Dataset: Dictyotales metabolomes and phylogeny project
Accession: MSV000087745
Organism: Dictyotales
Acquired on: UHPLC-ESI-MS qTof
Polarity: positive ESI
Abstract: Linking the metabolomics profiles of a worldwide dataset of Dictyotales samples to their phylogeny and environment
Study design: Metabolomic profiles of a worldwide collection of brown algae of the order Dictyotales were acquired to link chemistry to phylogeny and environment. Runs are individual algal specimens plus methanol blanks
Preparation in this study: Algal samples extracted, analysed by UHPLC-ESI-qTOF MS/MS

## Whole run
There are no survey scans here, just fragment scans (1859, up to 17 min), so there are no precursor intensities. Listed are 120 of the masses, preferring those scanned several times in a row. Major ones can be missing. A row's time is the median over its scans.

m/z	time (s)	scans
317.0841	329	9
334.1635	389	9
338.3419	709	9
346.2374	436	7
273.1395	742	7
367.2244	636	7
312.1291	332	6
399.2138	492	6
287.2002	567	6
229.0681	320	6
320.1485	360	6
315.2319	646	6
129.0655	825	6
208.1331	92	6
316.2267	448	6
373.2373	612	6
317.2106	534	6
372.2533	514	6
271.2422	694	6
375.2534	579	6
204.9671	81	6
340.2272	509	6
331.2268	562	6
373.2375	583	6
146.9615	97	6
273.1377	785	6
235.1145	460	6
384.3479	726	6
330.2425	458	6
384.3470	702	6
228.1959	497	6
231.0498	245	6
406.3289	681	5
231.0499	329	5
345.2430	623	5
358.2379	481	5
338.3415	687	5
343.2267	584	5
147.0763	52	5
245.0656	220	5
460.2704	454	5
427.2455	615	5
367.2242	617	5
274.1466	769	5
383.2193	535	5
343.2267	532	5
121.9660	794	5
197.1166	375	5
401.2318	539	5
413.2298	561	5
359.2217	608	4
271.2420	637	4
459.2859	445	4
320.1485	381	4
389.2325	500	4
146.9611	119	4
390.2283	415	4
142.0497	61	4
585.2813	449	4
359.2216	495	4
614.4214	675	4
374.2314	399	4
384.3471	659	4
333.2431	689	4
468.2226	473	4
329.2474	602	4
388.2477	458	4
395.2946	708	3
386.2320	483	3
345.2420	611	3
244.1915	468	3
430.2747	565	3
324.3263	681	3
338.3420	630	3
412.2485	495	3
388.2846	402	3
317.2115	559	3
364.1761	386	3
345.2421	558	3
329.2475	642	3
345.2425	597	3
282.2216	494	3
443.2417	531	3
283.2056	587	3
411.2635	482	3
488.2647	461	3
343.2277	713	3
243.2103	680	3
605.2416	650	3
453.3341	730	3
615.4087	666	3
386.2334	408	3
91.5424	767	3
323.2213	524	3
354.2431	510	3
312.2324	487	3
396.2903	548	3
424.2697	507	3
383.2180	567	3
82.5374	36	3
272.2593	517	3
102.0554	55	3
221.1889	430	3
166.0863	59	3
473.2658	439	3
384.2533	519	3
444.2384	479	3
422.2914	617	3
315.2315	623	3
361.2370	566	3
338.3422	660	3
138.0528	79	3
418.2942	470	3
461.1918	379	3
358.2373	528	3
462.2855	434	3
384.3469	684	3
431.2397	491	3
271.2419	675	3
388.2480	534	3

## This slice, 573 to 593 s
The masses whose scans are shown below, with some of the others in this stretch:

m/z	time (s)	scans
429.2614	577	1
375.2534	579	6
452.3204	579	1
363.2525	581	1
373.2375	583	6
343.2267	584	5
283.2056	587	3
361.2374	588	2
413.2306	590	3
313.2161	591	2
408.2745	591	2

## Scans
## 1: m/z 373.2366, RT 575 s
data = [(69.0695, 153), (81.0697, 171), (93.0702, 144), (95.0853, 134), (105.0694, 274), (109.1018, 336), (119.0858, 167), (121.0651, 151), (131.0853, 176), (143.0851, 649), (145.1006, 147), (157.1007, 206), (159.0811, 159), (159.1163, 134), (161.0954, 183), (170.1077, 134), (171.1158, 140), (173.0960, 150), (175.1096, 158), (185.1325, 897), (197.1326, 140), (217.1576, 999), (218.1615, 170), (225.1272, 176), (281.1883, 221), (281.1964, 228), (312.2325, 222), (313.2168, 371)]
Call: Ion formula C23H33O4+; adduct and structure open.
Annotated peaks:
- 313.2168 C21H29O2+ (loss of C2H4O2)
- 281.1883 C20H25O+ (loss of C3H8O3)
- 225.1272 C16H17O+ (loss of C7H16O3)
- 217.1576 C15H21O+ (loss of C8H12O3)
- 197.1326 C15H17+ (loss of C8H16O4)
- 185.1325 C14H17+ (loss of C9H16O4)
- 173.0960 C12H13O+
- 171.1158 C13H15+
- 161.0954 C11H13O+
- 159.1163 C12H15+
- 159.0811 C11H11O+
- 157.1007 C12H13+
- 145.1006 C11H13+
- 143.0851 C11H11+
- 131.0853 C10H11+
- 121.0651 C8H9O+
- 119.0858 C9H11+
- 109.1018 C8H13+
- 105.0694 C8H9+
- 95.0853 C7H11+
- 93.0702 C7H9+
- 81.0697 C6H9+
- 69.0695 C5H9+

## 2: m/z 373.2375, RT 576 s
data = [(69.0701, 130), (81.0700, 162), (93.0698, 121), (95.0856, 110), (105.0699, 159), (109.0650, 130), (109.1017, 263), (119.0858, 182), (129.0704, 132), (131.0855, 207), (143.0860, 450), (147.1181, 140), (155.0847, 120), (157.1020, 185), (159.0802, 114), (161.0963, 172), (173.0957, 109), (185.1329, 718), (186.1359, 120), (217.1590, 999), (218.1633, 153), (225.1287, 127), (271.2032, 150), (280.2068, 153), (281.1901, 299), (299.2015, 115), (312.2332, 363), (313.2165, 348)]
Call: Ion formula C23H33O4+; adduct and structure open.
Annotated peaks:
- 313.2165 C21H29O2+ (loss of C2H4O2)
- 299.2015 C20H27O2+ (loss of C3H6O2)
- 281.1901 C20H25O+ (loss of C3H8O3)
- 217.1590 C15H21O+ (loss of C8H12O3)
- 185.1329 C14H17+ (loss of C9H16O4)
- 173.0957 C12H13O+
- 161.0963 C11H13O+
- 159.0802 C11H11O+
- 157.1020 C12H13+
- 155.0847 C12H11+
- 143.0860 C11H11+
- 131.0855 C10H11+
- 129.0704 C10H9+
- 119.0858 C9H11+
- 109.1017 C8H13+
- 109.0650 C7H9O+
- 105.0699 C8H9+
- 95.0856 C7H11+
- 93.0698 C7H9+
- 81.0700 C6H9+
- 69.0701 C5H9+

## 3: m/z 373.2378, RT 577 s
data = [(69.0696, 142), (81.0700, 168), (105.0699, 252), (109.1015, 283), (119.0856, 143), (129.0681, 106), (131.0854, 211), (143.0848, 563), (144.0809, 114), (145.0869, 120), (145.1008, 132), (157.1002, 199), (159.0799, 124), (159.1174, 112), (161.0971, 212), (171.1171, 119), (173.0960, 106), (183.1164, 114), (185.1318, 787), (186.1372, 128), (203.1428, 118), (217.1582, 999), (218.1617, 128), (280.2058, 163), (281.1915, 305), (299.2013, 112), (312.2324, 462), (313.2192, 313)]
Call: Ion formula C23H33O4+; adduct and structure open.
Annotated peaks:
- 299.2013 C20H27O2+ (loss of C3H6O2)
- 281.1915 C20H25O+ (loss of C3H8O3)
- 217.1582 C15H21O+ (loss of C8H12O3)
- 203.1428 C14H19O+ (loss of C9H14O3)
- 185.1318 C14H17+ (loss of C9H16O4)
- 183.1164 C14H15+ (loss of C9H18O4)
- 173.0960 C12H13O+
- 171.1171 C13H15+
- 161.0971 C11H13O+
- 159.1174 C12H15+
- 159.0799 C11H11O+
- 157.1002 C12H13+
- 145.1008 C11H13+
- 143.0848 C11H11+
- 131.0854 C10H11+
- 119.0856 C9H11+
- 109.1015 C8H13+
- 105.0699 C8H9+
- 81.0700 C6H9+
- 69.0696 C5H9+

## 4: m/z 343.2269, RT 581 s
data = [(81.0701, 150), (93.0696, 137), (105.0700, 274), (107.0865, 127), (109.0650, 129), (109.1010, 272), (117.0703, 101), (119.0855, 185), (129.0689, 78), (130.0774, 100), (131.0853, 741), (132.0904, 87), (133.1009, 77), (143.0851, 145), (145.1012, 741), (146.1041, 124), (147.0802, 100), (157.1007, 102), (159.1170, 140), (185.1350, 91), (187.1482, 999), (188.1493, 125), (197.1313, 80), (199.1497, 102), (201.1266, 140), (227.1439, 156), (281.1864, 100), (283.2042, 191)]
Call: Ion formula C22H31O3+; adduct and structure open. Likely class: Prenol lipids.
Annotated peaks:
- 283.2042 C20H27O+ (loss of C2H4O2)
- 227.1439 C16H19O+ (loss of C6H12O2)
- 201.1266 C14H17O+ (loss of C8H14O2)
- 197.1313 C15H17+ (loss of C7H14O3)
- 187.1482 C14H19+ (loss of C8H12O3)
- 159.1170 C12H15+ (loss of C10H16O3)
- 157.1007 C12H13+ (loss of C10H18O3)
- 147.0802 C10H11O+ (loss of C12H20O2)
- 145.1012 C11H13+ (loss of C11H18O3)
- 143.0851 C11H11+
- 133.1009 C10H13+
- 131.0853 C10H11+
- 130.0774 C10H10+•
- 129.0689 C10H9+
- 119.0855 C9H11+
- 117.0703 C9H9+
- 109.1010 C8H13+
- 109.0650 C7H9O+
- 105.0700 C8H9+
- 93.0696 C7H9+
- 81.0701 C6H9+

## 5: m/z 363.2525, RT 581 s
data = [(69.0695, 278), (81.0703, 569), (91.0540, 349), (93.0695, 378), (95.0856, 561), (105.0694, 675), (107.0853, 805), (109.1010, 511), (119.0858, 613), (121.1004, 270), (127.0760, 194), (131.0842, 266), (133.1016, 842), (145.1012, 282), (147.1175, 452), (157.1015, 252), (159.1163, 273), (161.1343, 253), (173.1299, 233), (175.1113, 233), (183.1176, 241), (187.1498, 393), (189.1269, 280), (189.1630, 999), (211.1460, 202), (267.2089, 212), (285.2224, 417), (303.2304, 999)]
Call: Ion formula C22H35O4+; adduct and structure open.
Annotated peaks:
- 303.2304 C20H31O2+ (loss of C2H4O2)
- 285.2224 C20H29O+ (loss of C2H6O3)
- 189.1630 C14H21+ (loss of C8H14O4)
- 189.1269 C13H17O+ (loss of C9H18O3)
- 183.1176 C14H15+
- 175.1113 C12H15O+ (loss of C10H20O3)
- 159.1163 C12H15+
- 157.1015 C12H13+
- 147.1175 C11H15+
- 145.1012 C11H13+
- 133.1016 C10H13+
- 127.0760 C7H11O2+
- 121.1004 C9H13+
- 119.0858 C9H11+
- 109.1010 C8H13+
- 107.0853 C8H11+
- 105.0694 C8H9+
- 95.0856 C7H11+
- 93.0695 C7H9+
- 91.0540 C7H7+
- 81.0703 C6H9+
- 69.0695 C5H9+

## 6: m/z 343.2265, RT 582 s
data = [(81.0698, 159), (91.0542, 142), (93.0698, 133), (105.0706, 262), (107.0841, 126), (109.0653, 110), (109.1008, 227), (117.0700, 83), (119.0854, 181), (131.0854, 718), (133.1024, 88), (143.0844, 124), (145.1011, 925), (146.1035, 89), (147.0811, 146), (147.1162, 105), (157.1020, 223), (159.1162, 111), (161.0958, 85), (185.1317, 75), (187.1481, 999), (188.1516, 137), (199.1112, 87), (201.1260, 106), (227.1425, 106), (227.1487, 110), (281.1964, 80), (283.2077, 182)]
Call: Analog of 9-hydroxy-1,4a-dimethyl-7-propan-2-yl-2,3,4,9,10,10a-hexahydrophenanthrene-1-carboxylic acid (CC(C)c1ccc2c(c1)C(O)CC1C(C)(C(=O)O)CCCC21C); mass difference +26.0157, +C2H2. So [M+H]+ of C22H30O3. The link is tentative.
Annotated peaks:
- 199.1112 C14H15O+ (loss of C8H16O2)
- 187.1481 C14H19+ (loss of C8H12O3)
- 185.1317 C14H17+ (loss of C8H14O3)
- 161.0958 C11H13O+ (loss of C11H18O2)
- 159.1162 C12H15+ (loss of C10H16O3)
- 157.1020 C12H13+ (loss of C10H18O3)
- 147.1162 C11H15+ (loss of C11H16O3)
- 147.0811 C10H11O+ (loss of C12H20O2)
- 145.1011 C11H13+ (loss of C11H18O3)
- 131.0854 C10H11+
- 119.0854 C9H11+
- 117.0700 C9H9+
- 109.1008 C8H13+
- 105.0706 C8H9+
- 93.0698 C7H9+
- 91.0542 C7H7+
- 81.0698 C6H9+

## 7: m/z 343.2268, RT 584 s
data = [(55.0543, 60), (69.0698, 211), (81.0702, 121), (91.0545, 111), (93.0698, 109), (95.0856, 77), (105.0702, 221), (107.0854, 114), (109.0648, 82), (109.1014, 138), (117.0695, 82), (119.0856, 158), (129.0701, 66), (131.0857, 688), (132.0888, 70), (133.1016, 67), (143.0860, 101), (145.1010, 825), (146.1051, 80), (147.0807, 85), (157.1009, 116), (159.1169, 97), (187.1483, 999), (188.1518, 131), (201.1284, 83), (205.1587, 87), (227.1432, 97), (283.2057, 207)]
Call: Ion formula C22H31O3+; adduct and structure open. Likely class: Prenol lipids.
Annotated peaks:
- 283.2057 C20H27O+ (loss of C2H4O2)
- 227.1432 C16H19O+ (loss of C6H12O2)
- 205.1587 C14H21O+ (loss of C8H10O2)
- 201.1284 C14H17O+ (loss of C8H14O2)
- 187.1483 C14H19+ (loss of C8H12O3)
- 159.1169 C12H15+ (loss of C10H16O3)
- 157.1009 C12H13+ (loss of C10H18O3)
- 147.0807 C10H11O+ (loss of C12H20O2)
- 145.1010 C11H13+ (loss of C11H18O3)
- 143.0860 C11H11+
- 133.1016 C10H13+
- 131.0857 C10H11+
- 129.0701 C10H9+
- 119.0856 C9H11+
- 117.0695 C9H9+
- 109.1014 C8H13+
- 109.0648 C7H9O+
- 107.0854 C8H11+
- 105.0702 C8H9+
- 95.0856 C7H11+
- 93.0698 C7H9+
- 91.0545 C7H7+
- 81.0702 C6H9+
- 69.0698 C5H9+
- 55.0543 C4H7+

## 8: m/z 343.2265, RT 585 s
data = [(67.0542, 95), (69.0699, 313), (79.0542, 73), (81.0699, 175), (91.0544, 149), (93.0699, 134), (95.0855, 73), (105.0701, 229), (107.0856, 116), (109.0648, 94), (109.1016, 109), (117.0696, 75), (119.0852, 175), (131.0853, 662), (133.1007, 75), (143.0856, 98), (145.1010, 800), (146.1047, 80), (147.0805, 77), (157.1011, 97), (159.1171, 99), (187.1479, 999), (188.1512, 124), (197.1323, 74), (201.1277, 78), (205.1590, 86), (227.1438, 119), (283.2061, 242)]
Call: Ion formula C22H31O3+; adduct and structure open. Likely class: Prenol lipids.
Annotated peaks:
- 283.2061 C20H27O+ (loss of C2H4O2)
- 227.1438 C16H19O+ (loss of C6H12O2)
- 205.1590 C14H21O+ (loss of C8H10O2)
- 201.1277 C14H17O+ (loss of C8H14O2)
- 197.1323 C15H17+ (loss of C7H14O3)
- 187.1479 C14H19+ (loss of C8H12O3)
- 159.1171 C12H15+ (loss of C10H16O3)
- 157.1011 C12H13+ (loss of C10H18O3)
- 147.0805 C10H11O+ (loss of C12H20O2)
- 145.1010 C11H13+ (loss of C11H18O3)
- 143.0856 C11H11+
- 133.1007 C10H13+
- 131.0853 C10H11+
- 119.0852 C9H11+
- 117.0696 C9H9+
- 109.1016 C8H13+
- 109.0648 C7H9O+
- 107.0856 C8H11+
- 105.0701 C8H9+
- 95.0855 C7H11+
- 93.0699 C7H9+
- 91.0544 C7H7+
- 81.0699 C6H9+
- 79.0542 C6H7+
- 69.0699 C5H9+
- 67.0542 C5H7+

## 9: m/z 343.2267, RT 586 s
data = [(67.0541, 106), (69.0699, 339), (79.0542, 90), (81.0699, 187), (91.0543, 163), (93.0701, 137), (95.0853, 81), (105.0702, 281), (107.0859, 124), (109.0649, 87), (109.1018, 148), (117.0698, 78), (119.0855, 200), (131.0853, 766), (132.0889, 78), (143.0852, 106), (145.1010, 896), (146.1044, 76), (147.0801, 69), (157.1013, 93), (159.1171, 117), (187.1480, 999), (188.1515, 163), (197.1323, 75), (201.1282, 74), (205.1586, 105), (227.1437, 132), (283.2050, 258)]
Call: Ion formula C22H31O3+; adduct and structure open. Likely class: Prenol lipids.
Annotated peaks:
- 283.2050 C20H27O+ (loss of C2H4O2)
- 227.1437 C16H19O+ (loss of C6H12O2)
- 205.1586 C14H21O+ (loss of C8H10O2)
- 201.1282 C14H17O+ (loss of C8H14O2)
- 197.1323 C15H17+ (loss of C7H14O3)
- 187.1480 C14H19+ (loss of C8H12O3)
- 159.1171 C12H15+ (loss of C10H16O3)
- 157.1013 C12H13+ (loss of C10H18O3)
- 147.0801 C10H11O+ (loss of C12H20O2)
- 145.1010 C11H13+ (loss of C11H18O3)
- 143.0852 C11H11+
- 131.0853 C10H11+
- 119.0855 C9H11+
- 117.0698 C9H9+
- 109.1018 C8H13+
- 109.0649 C7H9O+
- 107.0859 C8H11+
- 105.0702 C8H9+
- 95.0853 C7H11+
- 93.0701 C7H9+
- 91.0543 C7H7+
- 81.0699 C6H9+
- 79.0542 C6H7+
- 69.0699 C5H9+
- 67.0541 C5H7+

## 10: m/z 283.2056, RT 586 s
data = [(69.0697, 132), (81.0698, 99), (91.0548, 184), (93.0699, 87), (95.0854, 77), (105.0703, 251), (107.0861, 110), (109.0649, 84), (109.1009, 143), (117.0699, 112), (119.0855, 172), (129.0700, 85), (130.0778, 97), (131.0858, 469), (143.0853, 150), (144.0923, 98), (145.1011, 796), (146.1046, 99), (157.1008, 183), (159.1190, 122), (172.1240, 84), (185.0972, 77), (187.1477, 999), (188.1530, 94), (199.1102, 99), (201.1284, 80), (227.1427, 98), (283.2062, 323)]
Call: Ion formula C20H27O+; adduct and structure open.
Annotated peaks:
- 283.2062 C20H27O+ precursor
- 227.1427 C16H19O+ (loss of C4H8)
- 201.1284 C14H17O+ (loss of C6H10)
- 187.1477 C14H19+ (loss of C6H8O)
- 157.1008 C12H13+ (loss of C8H14O)
- 145.1011 C11H13+ (loss of C9H14O)
- 143.0853 C11H11+ (loss of C9H16O)
- 131.0858 C10H11+ (loss of C10H16O)
- 129.0700 C10H9+ (loss of C10H18O)
- 119.0855 C9H11+ (loss of C11H16O)
- 117.0699 C9H9+ (loss of C11H18O)
- 109.1009 C8H13+ (loss of C12H14O)
- 109.0649 C7H9O+ (loss of C13H18)
- 107.0861 C8H11+ (loss of C12H16O)
- 105.0703 C8H9+ (loss of C12H18O)
- 95.0854 C7H11+ (loss of C13H16O)
- 93.0699 C7H9+ (loss of C13H18O)
- 91.0548 C7H7+ (loss of C13H20O)
- 81.0698 C6H9+
- 69.0697 C5H9+

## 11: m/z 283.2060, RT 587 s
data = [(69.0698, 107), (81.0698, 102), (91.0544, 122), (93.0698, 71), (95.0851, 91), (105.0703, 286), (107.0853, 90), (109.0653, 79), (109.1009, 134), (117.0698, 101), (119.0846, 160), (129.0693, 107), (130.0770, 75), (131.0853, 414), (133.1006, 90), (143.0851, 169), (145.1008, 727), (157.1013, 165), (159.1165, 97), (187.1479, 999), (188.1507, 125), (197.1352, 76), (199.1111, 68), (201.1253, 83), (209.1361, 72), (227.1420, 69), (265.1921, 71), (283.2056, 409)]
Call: Ion formula C20H27O+; adduct and structure open.
Annotated peaks:
- 283.2056 C20H27O+ precursor
- 227.1420 C16H19O+ (loss of C4H8)
- 199.1111 C14H15O+ (loss of C6H12)
- 187.1479 C14H19+ (loss of C6H8O)
- 159.1165 C12H15+ (loss of C8H12O)
- 157.1013 C12H13+ (loss of C8H14O)
- 145.1008 C11H13+ (loss of C9H14O)
- 143.0851 C11H11+ (loss of C9H16O)
- 133.1006 C10H13+ (loss of C10H14O)
- 131.0853 C10H11+ (loss of C10H16O)
- 129.0693 C10H9+ (loss of C10H18O)
- 119.0846 C9H11+ (loss of C11H16O)
- 117.0698 C9H9+ (loss of C11H18O)
- 109.1009 C8H13+ (loss of C12H14O)
- 109.0653 C7H9O+ (loss of C13H18)
- 107.0853 C8H11+ (loss of C12H16O)
- 105.0703 C8H9+ (loss of C12H18O)
- 95.0851 C7H11+ (loss of C13H16O)
- 93.0698 C7H9+ (loss of C13H18O)
- 91.0544 C7H7+ (loss of C13H20O)
- 81.0698 C6H9+
- 69.0698 C5H9+

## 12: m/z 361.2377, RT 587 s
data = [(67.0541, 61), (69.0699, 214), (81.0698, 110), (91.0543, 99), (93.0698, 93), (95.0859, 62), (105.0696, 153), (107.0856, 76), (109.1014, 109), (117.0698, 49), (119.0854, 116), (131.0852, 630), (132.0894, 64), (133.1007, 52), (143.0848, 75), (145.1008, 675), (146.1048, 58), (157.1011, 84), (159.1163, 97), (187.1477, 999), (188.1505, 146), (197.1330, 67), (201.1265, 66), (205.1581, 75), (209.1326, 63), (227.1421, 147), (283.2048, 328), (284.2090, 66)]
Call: Ion formula C22H33O4+; adduct and structure open. Likely class: Prenol lipids.
Annotated peaks:
- 283.2048 C20H27O+ (loss of C2H6O3)
- 227.1421 C16H19O+ (loss of C6H14O3)
- 205.1581 C14H21O+ (loss of C8H12O3)
- 201.1265 C14H17O+ (loss of C8H16O3)
- 197.1330 C15H17+ (loss of C7H16O4)
- 187.1477 C14H19+ (loss of C8H14O4)
- 159.1163 C12H15+
- 157.1011 C12H13+
- 145.1008 C11H13+
- 143.0848 C11H11+
- 133.1007 C10H13+
- 131.0852 C10H11+
- 119.0854 C9H11+
- 117.0698 C9H9+
- 109.1014 C8H13+
- 107.0856 C8H11+
- 105.0696 C8H9+
- 95.0859 C7H11+
- 93.0698 C7H9+
- 91.0543 C7H7+
- 81.0698 C6H9+
- 69.0699 C5H9+
- 67.0541 C5H7+

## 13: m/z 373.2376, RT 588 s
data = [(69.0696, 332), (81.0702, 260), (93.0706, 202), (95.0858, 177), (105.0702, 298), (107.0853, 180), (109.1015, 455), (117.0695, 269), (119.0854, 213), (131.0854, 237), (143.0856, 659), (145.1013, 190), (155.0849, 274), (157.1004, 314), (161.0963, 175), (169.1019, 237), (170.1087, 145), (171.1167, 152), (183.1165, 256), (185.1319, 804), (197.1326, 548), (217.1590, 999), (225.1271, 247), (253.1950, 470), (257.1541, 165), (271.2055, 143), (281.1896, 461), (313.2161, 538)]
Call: Ion formula C23H33O4+; adduct and structure open.
Annotated peaks:
- 313.2161 C21H29O2+ (loss of C2H4O2)
- 281.1896 C20H25O+ (loss of C3H8O3)
- 271.2055 C19H27O+ (loss of C4H6O3)
- 257.1541 C17H21O2+ (loss of C6H12O2)
- 253.1950 C19H25+ (loss of C4H8O4)
- 225.1271 C16H17O+ (loss of C7H16O3)
- 217.1590 C15H21O+ (loss of C8H12O3)
- 197.1326 C15H17+ (loss of C8H16O4)
- 185.1319 C14H17+ (loss of C9H16O4)
- 183.1165 C14H15+ (loss of C9H18O4)
- 171.1167 C13H15+
- 170.1087 C13H14+•
- 169.1019 C13H13+
- 161.0963 C11H13O+
- 157.1004 C12H13+
- 155.0849 C12H11+
- 145.1013 C11H13+
- 143.0856 C11H11+
- 131.0854 C10H11+
- 119.0854 C9H11+
- 117.0695 C9H9+
- 109.1015 C8H13+
- 107.0853 C8H11+
- 105.0702 C8H9+
- 95.0858 C7H11+
- 93.0706 C7H9+
- 81.0702 C6H9+
- 69.0696 C5H9+

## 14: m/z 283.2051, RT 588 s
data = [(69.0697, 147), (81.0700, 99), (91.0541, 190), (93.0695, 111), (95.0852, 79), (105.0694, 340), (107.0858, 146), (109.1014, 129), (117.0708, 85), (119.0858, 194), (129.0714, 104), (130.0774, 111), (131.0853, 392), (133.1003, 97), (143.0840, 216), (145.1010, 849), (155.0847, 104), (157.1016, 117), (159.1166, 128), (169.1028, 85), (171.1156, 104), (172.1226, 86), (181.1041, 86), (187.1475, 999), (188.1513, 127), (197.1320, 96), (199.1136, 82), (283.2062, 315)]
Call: Ion formula C20H27O+; adduct and structure open.
Annotated peaks:
- 283.2062 C20H27O+ precursor
- 197.1320 C15H17+ (loss of C5H10O)
- 187.1475 C14H19+ (loss of C6H8O)
- 159.1166 C12H15+ (loss of C8H12O)
- 157.1016 C12H13+ (loss of C8H14O)
- 155.0847 C12H11+ (loss of C8H16O)
- 145.1010 C11H13+ (loss of C9H14O)
- 133.1003 C10H13+ (loss of C10H14O)
- 131.0853 C10H11+ (loss of C10H16O)
- 130.0774 C10H10+•
- 119.0858 C9H11+ (loss of C11H16O)
- 117.0708 C9H9+ (loss of C11H18O)
- 109.1014 C8H13+ (loss of C12H14O)
- 107.0858 C8H11+ (loss of C12H16O)
- 105.0694 C8H9+ (loss of C12H18O)
- 95.0852 C7H11+ (loss of C13H16O)
- 93.0695 C7H9+ (loss of C13H18O)
- 91.0541 C7H7+ (loss of C13H20O)
- 81.0700 C6H9+
- 69.0697 C5H9+

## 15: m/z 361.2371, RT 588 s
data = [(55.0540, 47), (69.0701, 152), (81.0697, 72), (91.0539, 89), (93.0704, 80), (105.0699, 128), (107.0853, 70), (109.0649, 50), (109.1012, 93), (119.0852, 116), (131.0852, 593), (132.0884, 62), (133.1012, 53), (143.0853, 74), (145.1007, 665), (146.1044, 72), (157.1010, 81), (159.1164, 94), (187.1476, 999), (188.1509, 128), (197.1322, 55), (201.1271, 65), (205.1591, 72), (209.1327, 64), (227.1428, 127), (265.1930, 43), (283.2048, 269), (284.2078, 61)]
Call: Ion formula C22H33O4+; adduct and structure open.
Annotated peaks:
- 283.2048 C20H27O+ (loss of C2H6O3)
- 227.1428 C16H19O+ (loss of C6H14O3)
- 205.1591 C14H21O+ (loss of C8H12O3)
- 201.1271 C14H17O+ (loss of C8H16O3)
- 197.1322 C15H17+ (loss of C7H16O4)
- 187.1476 C14H19+ (loss of C8H14O4)
- 159.1164 C12H15+
- 157.1010 C12H13+
- 145.1007 C11H13+
- 143.0853 C11H11+
- 133.1012 C10H13+
- 131.0852 C10H11+
- 119.0852 C9H11+
- 109.1012 C8H13+
- 109.0649 C7H9O+
- 107.0853 C8H11+
- 105.0699 C8H9+
- 93.0704 C7H9+
- 91.0539 C7H7+
- 81.0697 C6H9+
- 69.0701 C5H9+
- 55.0540 C4H7+

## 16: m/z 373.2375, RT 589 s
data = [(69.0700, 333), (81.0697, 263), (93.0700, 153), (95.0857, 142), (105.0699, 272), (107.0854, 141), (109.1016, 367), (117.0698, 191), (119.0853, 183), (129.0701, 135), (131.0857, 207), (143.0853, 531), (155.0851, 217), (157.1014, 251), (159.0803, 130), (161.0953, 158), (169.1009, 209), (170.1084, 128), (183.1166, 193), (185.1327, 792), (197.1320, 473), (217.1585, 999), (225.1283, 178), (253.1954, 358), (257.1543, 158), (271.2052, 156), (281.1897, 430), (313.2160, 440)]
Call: Ion formula C23H33O4+; adduct and structure open.
Annotated peaks:
- 313.2160 C21H29O2+ (loss of C2H4O2)
- 281.1897 C20H25O+ (loss of C3H8O3)
- 271.2052 C19H27O+ (loss of C4H6O3)
- 257.1543 C17H21O2+ (loss of C6H12O2)
- 253.1954 C19H25+ (loss of C4H8O4)
- 225.1283 C16H17O+ (loss of C7H16O3)
- 217.1585 C15H21O+ (loss of C8H12O3)
- 197.1320 C15H17+ (loss of C8H16O4)
- 185.1327 C14H17+ (loss of C9H16O4)
- 183.1166 C14H15+ (loss of C9H18O4)
- 170.1084 C13H14+•
- 169.1009 C13H13+
- 161.0953 C11H13O+
- 159.0803 C11H11O+
- 157.1014 C12H13+
- 155.0851 C12H11+
- 143.0853 C11H11+
- 131.0857 C10H11+
- 129.0701 C10H9+
- 119.0853 C9H11+
- 117.0698 C9H9+
- 109.1016 C8H13+
- 107.0854 C8H11+
- 105.0699 C8H9+
- 95.0857 C7H11+
- 93.0700 C7H9+
- 81.0697 C6H9+
- 69.0700 C5H9+

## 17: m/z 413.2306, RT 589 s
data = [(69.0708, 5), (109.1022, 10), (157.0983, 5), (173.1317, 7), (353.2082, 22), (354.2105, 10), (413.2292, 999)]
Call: Tentative composition C23H34NaO5+. A better scan would help confirm this.
Annotated peaks:
- 413.2292 C23H34NaO5+ precursor
- 353.2082 C21H30NaO3+ (loss of C2H4O2)
- 173.1317 C13H17+
- 69.0708 C5H9+

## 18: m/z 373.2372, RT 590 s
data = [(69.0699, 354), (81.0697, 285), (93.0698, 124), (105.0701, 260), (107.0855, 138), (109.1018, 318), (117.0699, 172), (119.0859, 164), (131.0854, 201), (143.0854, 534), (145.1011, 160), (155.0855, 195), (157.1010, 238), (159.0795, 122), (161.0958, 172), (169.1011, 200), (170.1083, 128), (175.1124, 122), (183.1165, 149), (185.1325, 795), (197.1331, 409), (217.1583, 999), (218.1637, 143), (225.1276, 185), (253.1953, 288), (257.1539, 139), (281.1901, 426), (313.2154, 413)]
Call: Ion formula C23H33O4+; adduct and structure open.
Annotated peaks:
- 313.2154 C21H29O2+ (loss of C2H4O2)
- 281.1901 C20H25O+ (loss of C3H8O3)
- 257.1539 C17H21O2+ (loss of C6H12O2)
- 253.1953 C19H25+ (loss of C4H8O4)
- 225.1276 C16H17O+ (loss of C7H16O3)
- 217.1583 C15H21O+ (loss of C8H12O3)
- 197.1331 C15H17+ (loss of C8H16O4)
- 185.1325 C14H17+ (loss of C9H16O4)
- 183.1165 C14H15+ (loss of C9H18O4)
- 175.1124 C12H15O+ (loss of C11H18O3)
- 170.1083 C13H14+•
- 169.1011 C13H13+
- 161.0958 C11H13O+
- 159.0795 C11H11O+
- 157.1010 C12H13+
- 155.0855 C12H11+
- 145.1011 C11H13+
- 143.0854 C11H11+
- 131.0854 C10H11+
- 119.0859 C9H11+
- 117.0699 C9H9+
- 109.1018 C8H13+
- 107.0855 C8H11+
- 105.0701 C8H9+
- 93.0698 C7H9+
- 81.0697 C6H9+
- 69.0699 C5H9+

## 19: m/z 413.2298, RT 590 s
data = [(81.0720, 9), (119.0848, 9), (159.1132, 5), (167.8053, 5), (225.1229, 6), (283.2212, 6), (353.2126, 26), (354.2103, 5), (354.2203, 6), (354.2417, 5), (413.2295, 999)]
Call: Tentative composition C23H34NaO5+.

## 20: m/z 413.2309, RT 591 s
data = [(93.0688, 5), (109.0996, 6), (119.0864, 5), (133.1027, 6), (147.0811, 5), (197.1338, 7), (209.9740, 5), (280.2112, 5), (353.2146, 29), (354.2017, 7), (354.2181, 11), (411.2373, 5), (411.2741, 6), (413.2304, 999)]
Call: Tentative composition C23H34NaO5+. A better scan would help confirm this.

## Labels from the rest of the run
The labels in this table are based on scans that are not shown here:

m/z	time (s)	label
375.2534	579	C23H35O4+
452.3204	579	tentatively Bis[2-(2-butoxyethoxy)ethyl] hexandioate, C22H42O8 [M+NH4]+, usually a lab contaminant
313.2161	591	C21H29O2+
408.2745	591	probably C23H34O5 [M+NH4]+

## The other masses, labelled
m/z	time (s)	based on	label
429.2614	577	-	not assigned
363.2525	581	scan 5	C22H35O4+
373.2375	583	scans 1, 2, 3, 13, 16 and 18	C23H33O4+
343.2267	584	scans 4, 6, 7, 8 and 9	probably C22H30O3 [M+H]+
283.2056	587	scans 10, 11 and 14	C20H27O+
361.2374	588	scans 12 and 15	C22H33O4+
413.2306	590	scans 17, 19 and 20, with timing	probably [M+Na]+ of the molecule that gives 408.2745 (C23H34O5)

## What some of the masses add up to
- At 591 s, 2 masses probably come from one molecule, C23H34O5: 408.2745 [M+NH4]+ and 413.2306 [M+Na]+.